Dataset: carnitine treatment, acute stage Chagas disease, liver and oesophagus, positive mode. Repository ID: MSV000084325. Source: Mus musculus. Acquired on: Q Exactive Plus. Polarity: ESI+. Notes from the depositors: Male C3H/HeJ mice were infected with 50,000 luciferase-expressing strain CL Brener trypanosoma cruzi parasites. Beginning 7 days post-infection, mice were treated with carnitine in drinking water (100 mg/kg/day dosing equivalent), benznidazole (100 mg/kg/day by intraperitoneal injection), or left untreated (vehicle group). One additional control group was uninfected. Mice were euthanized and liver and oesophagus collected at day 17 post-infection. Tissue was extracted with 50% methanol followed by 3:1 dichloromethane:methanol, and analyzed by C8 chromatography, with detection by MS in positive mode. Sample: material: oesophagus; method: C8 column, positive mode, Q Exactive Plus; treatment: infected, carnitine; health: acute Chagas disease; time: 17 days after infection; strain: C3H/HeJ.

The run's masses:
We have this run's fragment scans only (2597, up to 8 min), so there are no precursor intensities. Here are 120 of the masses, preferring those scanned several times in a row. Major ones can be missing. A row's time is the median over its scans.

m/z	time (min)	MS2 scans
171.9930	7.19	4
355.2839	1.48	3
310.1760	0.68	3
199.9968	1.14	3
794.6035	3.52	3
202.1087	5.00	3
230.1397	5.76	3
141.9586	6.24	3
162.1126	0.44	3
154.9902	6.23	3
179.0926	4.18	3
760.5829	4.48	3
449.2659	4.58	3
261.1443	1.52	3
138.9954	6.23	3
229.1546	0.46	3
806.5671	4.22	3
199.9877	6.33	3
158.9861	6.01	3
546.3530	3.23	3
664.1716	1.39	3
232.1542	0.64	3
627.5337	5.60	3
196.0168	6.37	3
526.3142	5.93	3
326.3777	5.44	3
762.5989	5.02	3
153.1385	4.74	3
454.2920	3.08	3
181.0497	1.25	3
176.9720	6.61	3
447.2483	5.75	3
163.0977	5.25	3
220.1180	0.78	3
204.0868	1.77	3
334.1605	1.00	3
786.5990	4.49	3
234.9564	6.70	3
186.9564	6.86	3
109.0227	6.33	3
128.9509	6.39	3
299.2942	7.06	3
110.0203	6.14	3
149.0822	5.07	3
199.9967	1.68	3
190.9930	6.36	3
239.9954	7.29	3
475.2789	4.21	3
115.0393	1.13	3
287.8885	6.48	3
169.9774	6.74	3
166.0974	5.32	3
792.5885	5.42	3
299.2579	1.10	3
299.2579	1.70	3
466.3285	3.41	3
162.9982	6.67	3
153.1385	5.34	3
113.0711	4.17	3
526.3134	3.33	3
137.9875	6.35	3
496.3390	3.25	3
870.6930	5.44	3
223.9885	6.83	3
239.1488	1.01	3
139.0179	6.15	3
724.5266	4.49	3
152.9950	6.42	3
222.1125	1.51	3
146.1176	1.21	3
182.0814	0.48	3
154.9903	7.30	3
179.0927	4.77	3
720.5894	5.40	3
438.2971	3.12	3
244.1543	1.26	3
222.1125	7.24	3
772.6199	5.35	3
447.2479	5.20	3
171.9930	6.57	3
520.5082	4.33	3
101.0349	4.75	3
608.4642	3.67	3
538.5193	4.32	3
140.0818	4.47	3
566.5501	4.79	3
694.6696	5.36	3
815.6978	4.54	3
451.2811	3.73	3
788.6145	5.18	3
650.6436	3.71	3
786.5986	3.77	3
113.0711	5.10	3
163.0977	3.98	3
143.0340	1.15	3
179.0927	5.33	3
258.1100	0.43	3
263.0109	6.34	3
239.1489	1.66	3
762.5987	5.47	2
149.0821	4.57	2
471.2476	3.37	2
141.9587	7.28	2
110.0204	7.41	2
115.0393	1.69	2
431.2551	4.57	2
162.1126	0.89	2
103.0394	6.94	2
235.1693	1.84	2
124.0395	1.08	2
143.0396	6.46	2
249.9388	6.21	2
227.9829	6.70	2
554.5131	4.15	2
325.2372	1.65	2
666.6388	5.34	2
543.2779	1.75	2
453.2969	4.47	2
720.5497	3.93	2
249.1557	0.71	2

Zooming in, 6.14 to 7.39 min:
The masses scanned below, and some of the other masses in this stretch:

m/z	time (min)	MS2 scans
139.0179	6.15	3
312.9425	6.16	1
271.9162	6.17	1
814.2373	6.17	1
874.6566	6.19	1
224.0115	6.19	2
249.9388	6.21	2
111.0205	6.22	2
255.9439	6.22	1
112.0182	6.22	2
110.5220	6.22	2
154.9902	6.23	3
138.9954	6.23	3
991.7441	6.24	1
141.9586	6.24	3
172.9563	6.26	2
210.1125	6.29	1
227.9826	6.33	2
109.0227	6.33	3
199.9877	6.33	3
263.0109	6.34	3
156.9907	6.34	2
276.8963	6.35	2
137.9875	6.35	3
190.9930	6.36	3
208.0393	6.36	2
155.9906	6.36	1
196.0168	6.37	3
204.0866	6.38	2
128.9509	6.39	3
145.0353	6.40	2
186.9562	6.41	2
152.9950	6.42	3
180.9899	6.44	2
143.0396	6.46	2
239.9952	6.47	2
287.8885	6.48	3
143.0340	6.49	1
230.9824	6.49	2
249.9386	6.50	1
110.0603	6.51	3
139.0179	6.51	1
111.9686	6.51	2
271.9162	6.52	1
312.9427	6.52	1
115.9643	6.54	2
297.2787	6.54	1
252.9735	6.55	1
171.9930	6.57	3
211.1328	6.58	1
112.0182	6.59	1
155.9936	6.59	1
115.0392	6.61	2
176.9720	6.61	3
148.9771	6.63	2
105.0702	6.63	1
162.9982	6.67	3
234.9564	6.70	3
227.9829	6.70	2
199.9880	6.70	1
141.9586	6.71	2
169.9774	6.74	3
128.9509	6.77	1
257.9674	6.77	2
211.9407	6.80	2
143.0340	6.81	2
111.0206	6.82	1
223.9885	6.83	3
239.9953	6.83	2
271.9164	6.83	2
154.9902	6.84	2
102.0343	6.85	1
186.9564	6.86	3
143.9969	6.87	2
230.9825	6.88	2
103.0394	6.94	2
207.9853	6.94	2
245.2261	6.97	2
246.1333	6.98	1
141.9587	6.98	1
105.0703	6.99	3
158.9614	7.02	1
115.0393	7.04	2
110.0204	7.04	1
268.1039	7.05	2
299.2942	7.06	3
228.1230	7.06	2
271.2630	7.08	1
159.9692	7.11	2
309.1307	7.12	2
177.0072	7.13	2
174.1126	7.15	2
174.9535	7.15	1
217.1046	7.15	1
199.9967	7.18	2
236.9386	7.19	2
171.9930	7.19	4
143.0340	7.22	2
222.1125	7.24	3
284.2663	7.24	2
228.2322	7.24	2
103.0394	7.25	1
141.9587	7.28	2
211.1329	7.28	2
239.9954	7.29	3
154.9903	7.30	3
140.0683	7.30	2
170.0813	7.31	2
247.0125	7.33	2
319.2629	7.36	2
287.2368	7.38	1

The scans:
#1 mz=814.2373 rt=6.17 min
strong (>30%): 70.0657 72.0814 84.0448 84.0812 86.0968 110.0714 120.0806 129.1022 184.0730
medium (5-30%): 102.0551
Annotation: By mass alone: 86.0968 C5H12N+, 84.0812 C5H10N+, 84.0448 C4H6NO+, 72.0814 C4H10N+, 70.0657 C4H8N+. Possible markers: 84.0812 (lysine or pipecolate immonium), 84.0448 (glutamate or glutamine fragment), 70.0657 (proline immonium). No confident formula. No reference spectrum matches.

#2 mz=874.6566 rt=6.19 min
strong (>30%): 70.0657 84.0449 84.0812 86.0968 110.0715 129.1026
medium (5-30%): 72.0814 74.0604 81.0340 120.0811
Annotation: By mass alone: 129.1026 C6H13N2O+, 86.0968 C5H12N+, 84.0812 C5H10N+, 84.0449 C4H6NO+, 70.0657 C4H8N+. Possible markers: 86.0968 (leucine or isoleucine immonium), 84.0812 (lysine or pipecolate immonium), 84.0449 (glutamate or glutamine fragment). No confident formula. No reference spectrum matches.

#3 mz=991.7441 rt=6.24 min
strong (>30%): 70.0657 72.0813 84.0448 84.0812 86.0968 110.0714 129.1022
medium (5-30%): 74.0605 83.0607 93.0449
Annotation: By mass alone: 110.0714 C5H8N3+, 86.0968 C5H12N+, 84.0812 C5H10N+, 72.0813 C4H10N+, 70.0657 C4H8N+. Possible markers: 110.0714 (histidine immonium), 86.0968 (leucine or isoleucine immonium), 84.0812 (lysine or pipecolate immonium). No confident formula. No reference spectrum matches.

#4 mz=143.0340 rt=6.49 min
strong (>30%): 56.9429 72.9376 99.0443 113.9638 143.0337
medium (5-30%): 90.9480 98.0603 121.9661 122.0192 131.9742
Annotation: Losses from the precursor: CO2 to 99.0443. The ion is C6H7O4+. A better scan would help confirm this. Much of the strong signal is not assigned to this ion.

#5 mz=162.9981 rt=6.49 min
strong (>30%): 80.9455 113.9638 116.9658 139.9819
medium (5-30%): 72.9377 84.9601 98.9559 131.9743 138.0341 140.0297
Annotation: Likely inorganic or metal-containing ion. A better scan would help confirm this. Estimated probability 0.78.

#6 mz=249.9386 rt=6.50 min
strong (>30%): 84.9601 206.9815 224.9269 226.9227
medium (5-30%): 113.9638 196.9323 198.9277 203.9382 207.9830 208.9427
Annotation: Likely inorganic or metal-containing ion. Estimated probability 0.65.

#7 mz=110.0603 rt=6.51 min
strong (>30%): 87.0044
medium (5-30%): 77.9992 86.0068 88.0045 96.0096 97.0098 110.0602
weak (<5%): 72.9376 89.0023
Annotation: The ion is C6H8NO+. A better scan would help confirm this. Much of the strong signal is not assigned to this ion.

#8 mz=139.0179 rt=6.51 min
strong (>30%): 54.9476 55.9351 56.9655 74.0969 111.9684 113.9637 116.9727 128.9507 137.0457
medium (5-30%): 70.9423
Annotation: Likely inorganic or metal-containing ion. Estimated probability 0.80.

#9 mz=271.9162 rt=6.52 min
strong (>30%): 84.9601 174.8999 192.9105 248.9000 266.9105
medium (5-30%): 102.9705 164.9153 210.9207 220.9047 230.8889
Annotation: Likely inorganic or metal-containing ion. Estimated probability 0.80.

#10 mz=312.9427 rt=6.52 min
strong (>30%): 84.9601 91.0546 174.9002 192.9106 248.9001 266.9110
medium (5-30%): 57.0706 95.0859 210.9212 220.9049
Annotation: Likely inorganic or metal-containing ion. Estimated probability 0.80.

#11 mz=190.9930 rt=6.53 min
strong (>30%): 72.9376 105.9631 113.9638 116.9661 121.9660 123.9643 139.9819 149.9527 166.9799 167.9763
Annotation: Likely inorganic or metal-containing ion. Estimated probability 0.80.

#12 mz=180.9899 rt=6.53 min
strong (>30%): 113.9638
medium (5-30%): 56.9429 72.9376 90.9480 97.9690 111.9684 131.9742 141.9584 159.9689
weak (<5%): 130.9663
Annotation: Likely inorganic or metal-containing ion. Estimated probability 0.80.

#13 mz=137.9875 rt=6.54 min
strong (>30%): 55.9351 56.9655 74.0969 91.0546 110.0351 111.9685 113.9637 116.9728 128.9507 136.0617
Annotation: Likely inorganic or metal-containing ion. A better scan would help confirm this. Estimated probability 0.78.

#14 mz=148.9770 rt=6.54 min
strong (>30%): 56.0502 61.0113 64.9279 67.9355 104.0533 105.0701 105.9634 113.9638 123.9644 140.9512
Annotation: Likely inorganic or metal-containing ion. A better scan would help confirm this. Estimated probability 0.78.

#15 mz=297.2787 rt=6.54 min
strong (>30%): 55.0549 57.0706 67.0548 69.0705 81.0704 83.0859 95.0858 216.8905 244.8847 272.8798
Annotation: Assigned ions: 95.0858 C7H11+, 69.0705 C5H9+. A weak lead: FA 18:1 methyl ester, C19H36O2, [M+H]+. Estimated probability 0.60.

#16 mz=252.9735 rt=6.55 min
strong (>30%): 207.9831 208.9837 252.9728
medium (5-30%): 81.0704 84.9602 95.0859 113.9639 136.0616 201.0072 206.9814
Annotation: Losses from the precursor: CO2 to 208.9837. No confident formula. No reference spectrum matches.

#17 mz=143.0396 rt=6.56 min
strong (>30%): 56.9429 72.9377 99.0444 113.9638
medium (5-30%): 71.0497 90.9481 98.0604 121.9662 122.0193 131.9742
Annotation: Likely inorganic or metal-containing ion. A better scan would help confirm this. Estimated probability 0.78.

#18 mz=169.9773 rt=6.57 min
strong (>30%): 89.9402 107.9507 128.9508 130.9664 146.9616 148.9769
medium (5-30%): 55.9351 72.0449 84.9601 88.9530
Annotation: Likely inorganic or metal-containing ion. Estimated probability 0.80.

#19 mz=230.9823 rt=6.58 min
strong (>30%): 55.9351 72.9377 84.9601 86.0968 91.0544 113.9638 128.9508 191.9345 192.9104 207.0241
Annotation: Likely iron adduct ion: FeC6H9NO5+. A better scan would help confirm this. Estimated probability 0.88.

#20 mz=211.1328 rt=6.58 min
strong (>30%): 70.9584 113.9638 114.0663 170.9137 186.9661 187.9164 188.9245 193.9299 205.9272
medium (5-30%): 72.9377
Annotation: No confident formula. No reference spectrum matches.

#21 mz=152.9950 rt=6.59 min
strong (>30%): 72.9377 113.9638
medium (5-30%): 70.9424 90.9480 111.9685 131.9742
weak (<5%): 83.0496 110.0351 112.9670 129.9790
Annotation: Likely inorganic or metal-containing ion. Estimated probability 0.80.

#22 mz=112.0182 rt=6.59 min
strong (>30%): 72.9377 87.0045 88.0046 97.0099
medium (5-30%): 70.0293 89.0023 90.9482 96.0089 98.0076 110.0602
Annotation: No confident formula. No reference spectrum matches.

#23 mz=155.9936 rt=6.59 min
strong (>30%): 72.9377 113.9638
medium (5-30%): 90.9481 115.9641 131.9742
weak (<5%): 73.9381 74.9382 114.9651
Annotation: Likely inorganic or metal-containing ion. Estimated probability 0.80.

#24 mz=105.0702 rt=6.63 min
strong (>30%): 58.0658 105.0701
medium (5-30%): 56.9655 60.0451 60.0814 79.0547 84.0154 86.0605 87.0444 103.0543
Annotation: Ion formula probably C8H9+. May be an in-source fragment. Much of the strong signal is not assigned to this ion.

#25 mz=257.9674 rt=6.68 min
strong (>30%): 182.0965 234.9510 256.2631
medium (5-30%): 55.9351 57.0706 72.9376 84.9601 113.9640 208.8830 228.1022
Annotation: By mass alone: 57.0706 C4H9+. No confident formula. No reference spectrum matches.

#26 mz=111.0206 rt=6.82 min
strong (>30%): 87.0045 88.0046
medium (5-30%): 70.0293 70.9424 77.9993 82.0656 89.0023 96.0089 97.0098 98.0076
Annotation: By mass alone: 96.0089 C4H2NO2+. No confident formula. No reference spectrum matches.

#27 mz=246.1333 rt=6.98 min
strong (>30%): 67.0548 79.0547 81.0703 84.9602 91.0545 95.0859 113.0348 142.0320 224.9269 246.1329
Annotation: Ion formula probably C11H20NO5+. This ion alone may not settle the call.

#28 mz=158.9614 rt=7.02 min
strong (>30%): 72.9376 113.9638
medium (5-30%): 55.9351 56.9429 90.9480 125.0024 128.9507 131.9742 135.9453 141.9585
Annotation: Likely salt cluster ion. Estimated probability 0.80.

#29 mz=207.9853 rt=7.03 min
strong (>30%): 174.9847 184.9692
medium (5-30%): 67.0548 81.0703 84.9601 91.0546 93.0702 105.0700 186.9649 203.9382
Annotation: No confident formula. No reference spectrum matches.

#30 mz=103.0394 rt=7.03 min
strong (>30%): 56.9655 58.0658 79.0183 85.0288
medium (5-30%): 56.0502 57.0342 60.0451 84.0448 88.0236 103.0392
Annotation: Losses from the precursor: H2O to 85.0288, CH2O2 to 57.0342. C4H7O3+; most likely C4H6O3 as [M+H]+. No structure assigned. Much of the strong signal is not assigned to this ion.

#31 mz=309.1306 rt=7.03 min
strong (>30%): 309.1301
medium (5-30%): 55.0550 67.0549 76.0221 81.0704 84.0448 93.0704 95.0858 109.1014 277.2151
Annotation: Ion formula probably C12H17N6O4+. This ion alone may not settle the call. Estimated probability 0.76.

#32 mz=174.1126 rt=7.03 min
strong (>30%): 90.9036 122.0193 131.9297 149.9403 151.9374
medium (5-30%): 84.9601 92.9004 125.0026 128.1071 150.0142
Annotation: Losses from the precursor: CH2O2 to 128.1071. Ion formula probably C8H16NO3+. This spectrum alone may not be enough to confirm it. Much of the strong signal is not assigned to this ion.

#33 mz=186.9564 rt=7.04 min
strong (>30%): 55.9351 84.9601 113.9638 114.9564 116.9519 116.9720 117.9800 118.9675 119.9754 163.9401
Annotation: Likely inorganic or metal-containing ion. Estimated probability 0.80.

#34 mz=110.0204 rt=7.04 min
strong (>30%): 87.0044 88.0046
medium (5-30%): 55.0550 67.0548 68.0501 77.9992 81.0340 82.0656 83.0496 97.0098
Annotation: Likely inorganic or metal-containing ion. A better scan would help confirm this. Estimated probability 0.89.

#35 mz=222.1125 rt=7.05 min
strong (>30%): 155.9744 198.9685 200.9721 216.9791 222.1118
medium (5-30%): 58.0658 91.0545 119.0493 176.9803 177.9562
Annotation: Ion formula probably C12H16NO3+. This spectrum alone may not be enough to confirm it. Much of the strong signal is not assigned to this ion.

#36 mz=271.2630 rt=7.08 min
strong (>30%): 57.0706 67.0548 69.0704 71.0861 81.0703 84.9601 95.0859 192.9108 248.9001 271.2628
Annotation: C17H35O2+; most likely C17H34O2 as [M+H]+. No structure assigned. Estimated probability 0.80. Class: Fatty Acyls.
Structure candidates for C17H34O2 [M+H]+, most likely first: FA 17:0, CCCCCCCCCCCCCCCCC(=O)O (0.06) | Methyl hexadecanoate, CCCCCCCCCCCCCCCC(=O)OC (0.05) | other (0.89)

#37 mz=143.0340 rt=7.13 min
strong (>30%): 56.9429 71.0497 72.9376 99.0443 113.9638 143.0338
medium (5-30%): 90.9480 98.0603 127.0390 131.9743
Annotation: Losses from the precursor: CO2 to 99.0443. By mass alone: 99.0443 C5H7O2+, 71.0497 C4H7O+. No confident formula. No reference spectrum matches.

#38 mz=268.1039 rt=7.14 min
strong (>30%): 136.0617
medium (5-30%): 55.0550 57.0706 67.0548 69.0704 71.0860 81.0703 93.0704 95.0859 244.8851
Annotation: Losses from the precursor: C5H8O4 to 136.0617. Likely Adenosine, Nc1ncnc2c1ncn2C1OC(CO)C(O)C1O or a close isomer (C10H13N5O4, [M+H]+). A better scan would help confirm this. Estimated probability 0.78.
Structure candidates for C10H13N5O4 [M+H]+, most likely first: Adenosine, Nc1ncnc2c1ncn2C1OC(CO)C(O)C1O (0.43) | 2-(6-aminopurin-9-yl)oxane-3,4,5-triol, Nc1ncnc2c1ncn2C1OCC(O)C(O)C1O (0.03) | other (0.54)

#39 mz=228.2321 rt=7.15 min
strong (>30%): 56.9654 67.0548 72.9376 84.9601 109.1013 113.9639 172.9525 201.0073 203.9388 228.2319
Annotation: Ion formula probably C14H30NO+.

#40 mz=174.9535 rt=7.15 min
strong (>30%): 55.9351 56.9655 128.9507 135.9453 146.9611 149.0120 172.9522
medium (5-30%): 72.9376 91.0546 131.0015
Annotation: No confident formula. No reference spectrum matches.

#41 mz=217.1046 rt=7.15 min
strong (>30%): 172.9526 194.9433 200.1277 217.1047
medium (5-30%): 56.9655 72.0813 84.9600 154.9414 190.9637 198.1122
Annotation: Likely inorganic or metal-containing ion. A better scan would help confirm this. Estimated probability 0.78.

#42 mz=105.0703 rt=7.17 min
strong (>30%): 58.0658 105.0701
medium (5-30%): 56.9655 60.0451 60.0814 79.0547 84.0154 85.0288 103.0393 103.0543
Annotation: The ion is C8H9+. May be an in-source fragment. Much of the strong signal is not assigned to this ion.

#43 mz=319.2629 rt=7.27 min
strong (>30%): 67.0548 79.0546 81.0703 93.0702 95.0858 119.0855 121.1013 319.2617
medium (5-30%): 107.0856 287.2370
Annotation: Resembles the [M+H-H2O]+ spectrum of FA 18:3;O (m/z 277.2162); the precursor differs by +C3H6. That gives C21H35O2+. Reads as C3H6 more (longer chain). Treat the relationship as a lead only.

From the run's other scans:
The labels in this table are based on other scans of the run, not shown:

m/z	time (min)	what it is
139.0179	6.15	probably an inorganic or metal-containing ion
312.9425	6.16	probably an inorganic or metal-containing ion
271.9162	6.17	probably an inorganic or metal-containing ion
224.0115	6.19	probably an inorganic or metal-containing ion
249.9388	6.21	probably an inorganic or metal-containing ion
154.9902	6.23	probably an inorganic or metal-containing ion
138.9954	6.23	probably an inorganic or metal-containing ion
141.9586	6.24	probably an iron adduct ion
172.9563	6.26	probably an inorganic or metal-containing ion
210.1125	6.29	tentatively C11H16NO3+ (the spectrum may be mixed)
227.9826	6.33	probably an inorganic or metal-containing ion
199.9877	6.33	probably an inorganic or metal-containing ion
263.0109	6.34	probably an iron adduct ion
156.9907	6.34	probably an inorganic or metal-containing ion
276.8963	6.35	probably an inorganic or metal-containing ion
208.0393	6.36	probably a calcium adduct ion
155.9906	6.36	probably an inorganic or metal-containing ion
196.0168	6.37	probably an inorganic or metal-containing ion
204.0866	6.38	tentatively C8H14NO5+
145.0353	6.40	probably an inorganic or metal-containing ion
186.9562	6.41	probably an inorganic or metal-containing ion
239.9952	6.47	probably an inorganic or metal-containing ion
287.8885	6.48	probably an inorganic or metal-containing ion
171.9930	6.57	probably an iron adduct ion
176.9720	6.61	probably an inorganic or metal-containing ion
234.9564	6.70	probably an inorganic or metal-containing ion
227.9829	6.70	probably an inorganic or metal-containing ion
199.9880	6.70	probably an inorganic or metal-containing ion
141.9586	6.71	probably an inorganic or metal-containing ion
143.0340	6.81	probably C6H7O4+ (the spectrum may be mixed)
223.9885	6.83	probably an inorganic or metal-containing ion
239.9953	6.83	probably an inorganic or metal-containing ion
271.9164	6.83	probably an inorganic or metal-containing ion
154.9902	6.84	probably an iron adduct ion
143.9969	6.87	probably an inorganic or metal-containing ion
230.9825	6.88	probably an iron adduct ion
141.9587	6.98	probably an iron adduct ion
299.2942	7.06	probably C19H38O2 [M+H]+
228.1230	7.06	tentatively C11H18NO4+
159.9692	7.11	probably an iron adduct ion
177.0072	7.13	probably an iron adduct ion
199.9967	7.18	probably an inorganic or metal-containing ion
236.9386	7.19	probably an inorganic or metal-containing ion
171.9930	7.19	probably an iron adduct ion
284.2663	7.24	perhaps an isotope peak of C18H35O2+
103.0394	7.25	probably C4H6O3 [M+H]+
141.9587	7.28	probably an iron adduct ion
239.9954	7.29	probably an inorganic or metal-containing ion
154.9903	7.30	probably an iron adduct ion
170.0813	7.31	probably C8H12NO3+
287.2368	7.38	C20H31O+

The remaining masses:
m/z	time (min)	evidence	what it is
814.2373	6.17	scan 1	no label
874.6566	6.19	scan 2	no label
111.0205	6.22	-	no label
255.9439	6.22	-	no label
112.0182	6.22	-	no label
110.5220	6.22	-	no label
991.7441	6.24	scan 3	no label
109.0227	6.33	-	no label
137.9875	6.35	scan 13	probably an inorganic or metal-containing ion
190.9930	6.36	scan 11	probably an inorganic or metal-containing ion
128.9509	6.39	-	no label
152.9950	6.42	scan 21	probably an inorganic or metal-containing ion
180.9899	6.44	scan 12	probably an inorganic or metal-containing ion
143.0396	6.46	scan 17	probably an inorganic or metal-containing ion
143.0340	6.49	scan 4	probably C6H7O4+ (the spectrum may be mixed)
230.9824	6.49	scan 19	probably an iron adduct ion
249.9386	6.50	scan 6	probably an inorganic or metal-containing ion
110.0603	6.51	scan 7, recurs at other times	probably C6H8NO+ (the spectrum may be mixed) (perhaps background, or a peak's tail)
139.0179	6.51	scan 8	probably an inorganic or metal-containing ion
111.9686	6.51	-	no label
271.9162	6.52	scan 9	probably an inorganic or metal-containing ion
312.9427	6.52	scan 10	probably an inorganic or metal-containing ion
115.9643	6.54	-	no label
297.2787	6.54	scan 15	tentatively FA 18:1 methyl ester, C19H36O2 [M+H]+
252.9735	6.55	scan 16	no label
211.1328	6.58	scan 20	no label
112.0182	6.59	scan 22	no label
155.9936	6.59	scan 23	probably an inorganic or metal-containing ion
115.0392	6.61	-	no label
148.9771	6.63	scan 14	probably an inorganic or metal-containing ion
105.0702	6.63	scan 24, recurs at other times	tentatively C8H9+ (the spectrum may be mixed) (perhaps background, or a peak's tail)
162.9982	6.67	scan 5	probably an inorganic or metal-containing ion
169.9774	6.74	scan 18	probably an inorganic or metal-containing ion
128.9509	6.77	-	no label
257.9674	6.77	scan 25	no label
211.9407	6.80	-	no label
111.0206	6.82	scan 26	no label
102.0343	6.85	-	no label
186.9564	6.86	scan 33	probably an inorganic or metal-containing ion
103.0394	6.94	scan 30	probably C4H6O3 [M+H]+ (the spectrum may be mixed)
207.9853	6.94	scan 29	no label
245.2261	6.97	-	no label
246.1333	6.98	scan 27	tentatively C11H20NO5+
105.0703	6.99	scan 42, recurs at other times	probably C8H9+ (the spectrum may be mixed) (perhaps background, or a peak's tail)
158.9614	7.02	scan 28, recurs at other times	probably a salt cluster ion (perhaps background, or a peak's tail)
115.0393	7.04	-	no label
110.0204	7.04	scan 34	probably an inorganic or metal-containing ion
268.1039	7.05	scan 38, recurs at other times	likely Adenosine or an isomer, C10H13N5O4 [M+H]+ (perhaps background, or a peak's tail)
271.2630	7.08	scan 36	probably C17H34O2 [M+H]+
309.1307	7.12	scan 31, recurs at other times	tentatively C12H17N6O4+ (perhaps background, or a peak's tail)
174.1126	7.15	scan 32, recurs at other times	tentatively C8H16NO3+ (the spectrum may be mixed) (perhaps background, or a peak's tail)
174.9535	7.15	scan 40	no label
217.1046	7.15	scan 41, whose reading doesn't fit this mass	no label
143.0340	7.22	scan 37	no label
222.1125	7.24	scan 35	tentatively C12H16NO3+ (the spectrum may be mixed)
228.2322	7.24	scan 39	tentatively C14H30NO+
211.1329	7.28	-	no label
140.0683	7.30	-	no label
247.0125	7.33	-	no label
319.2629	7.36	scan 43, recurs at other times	C21H35O2+ (perhaps background, or a peak's tail)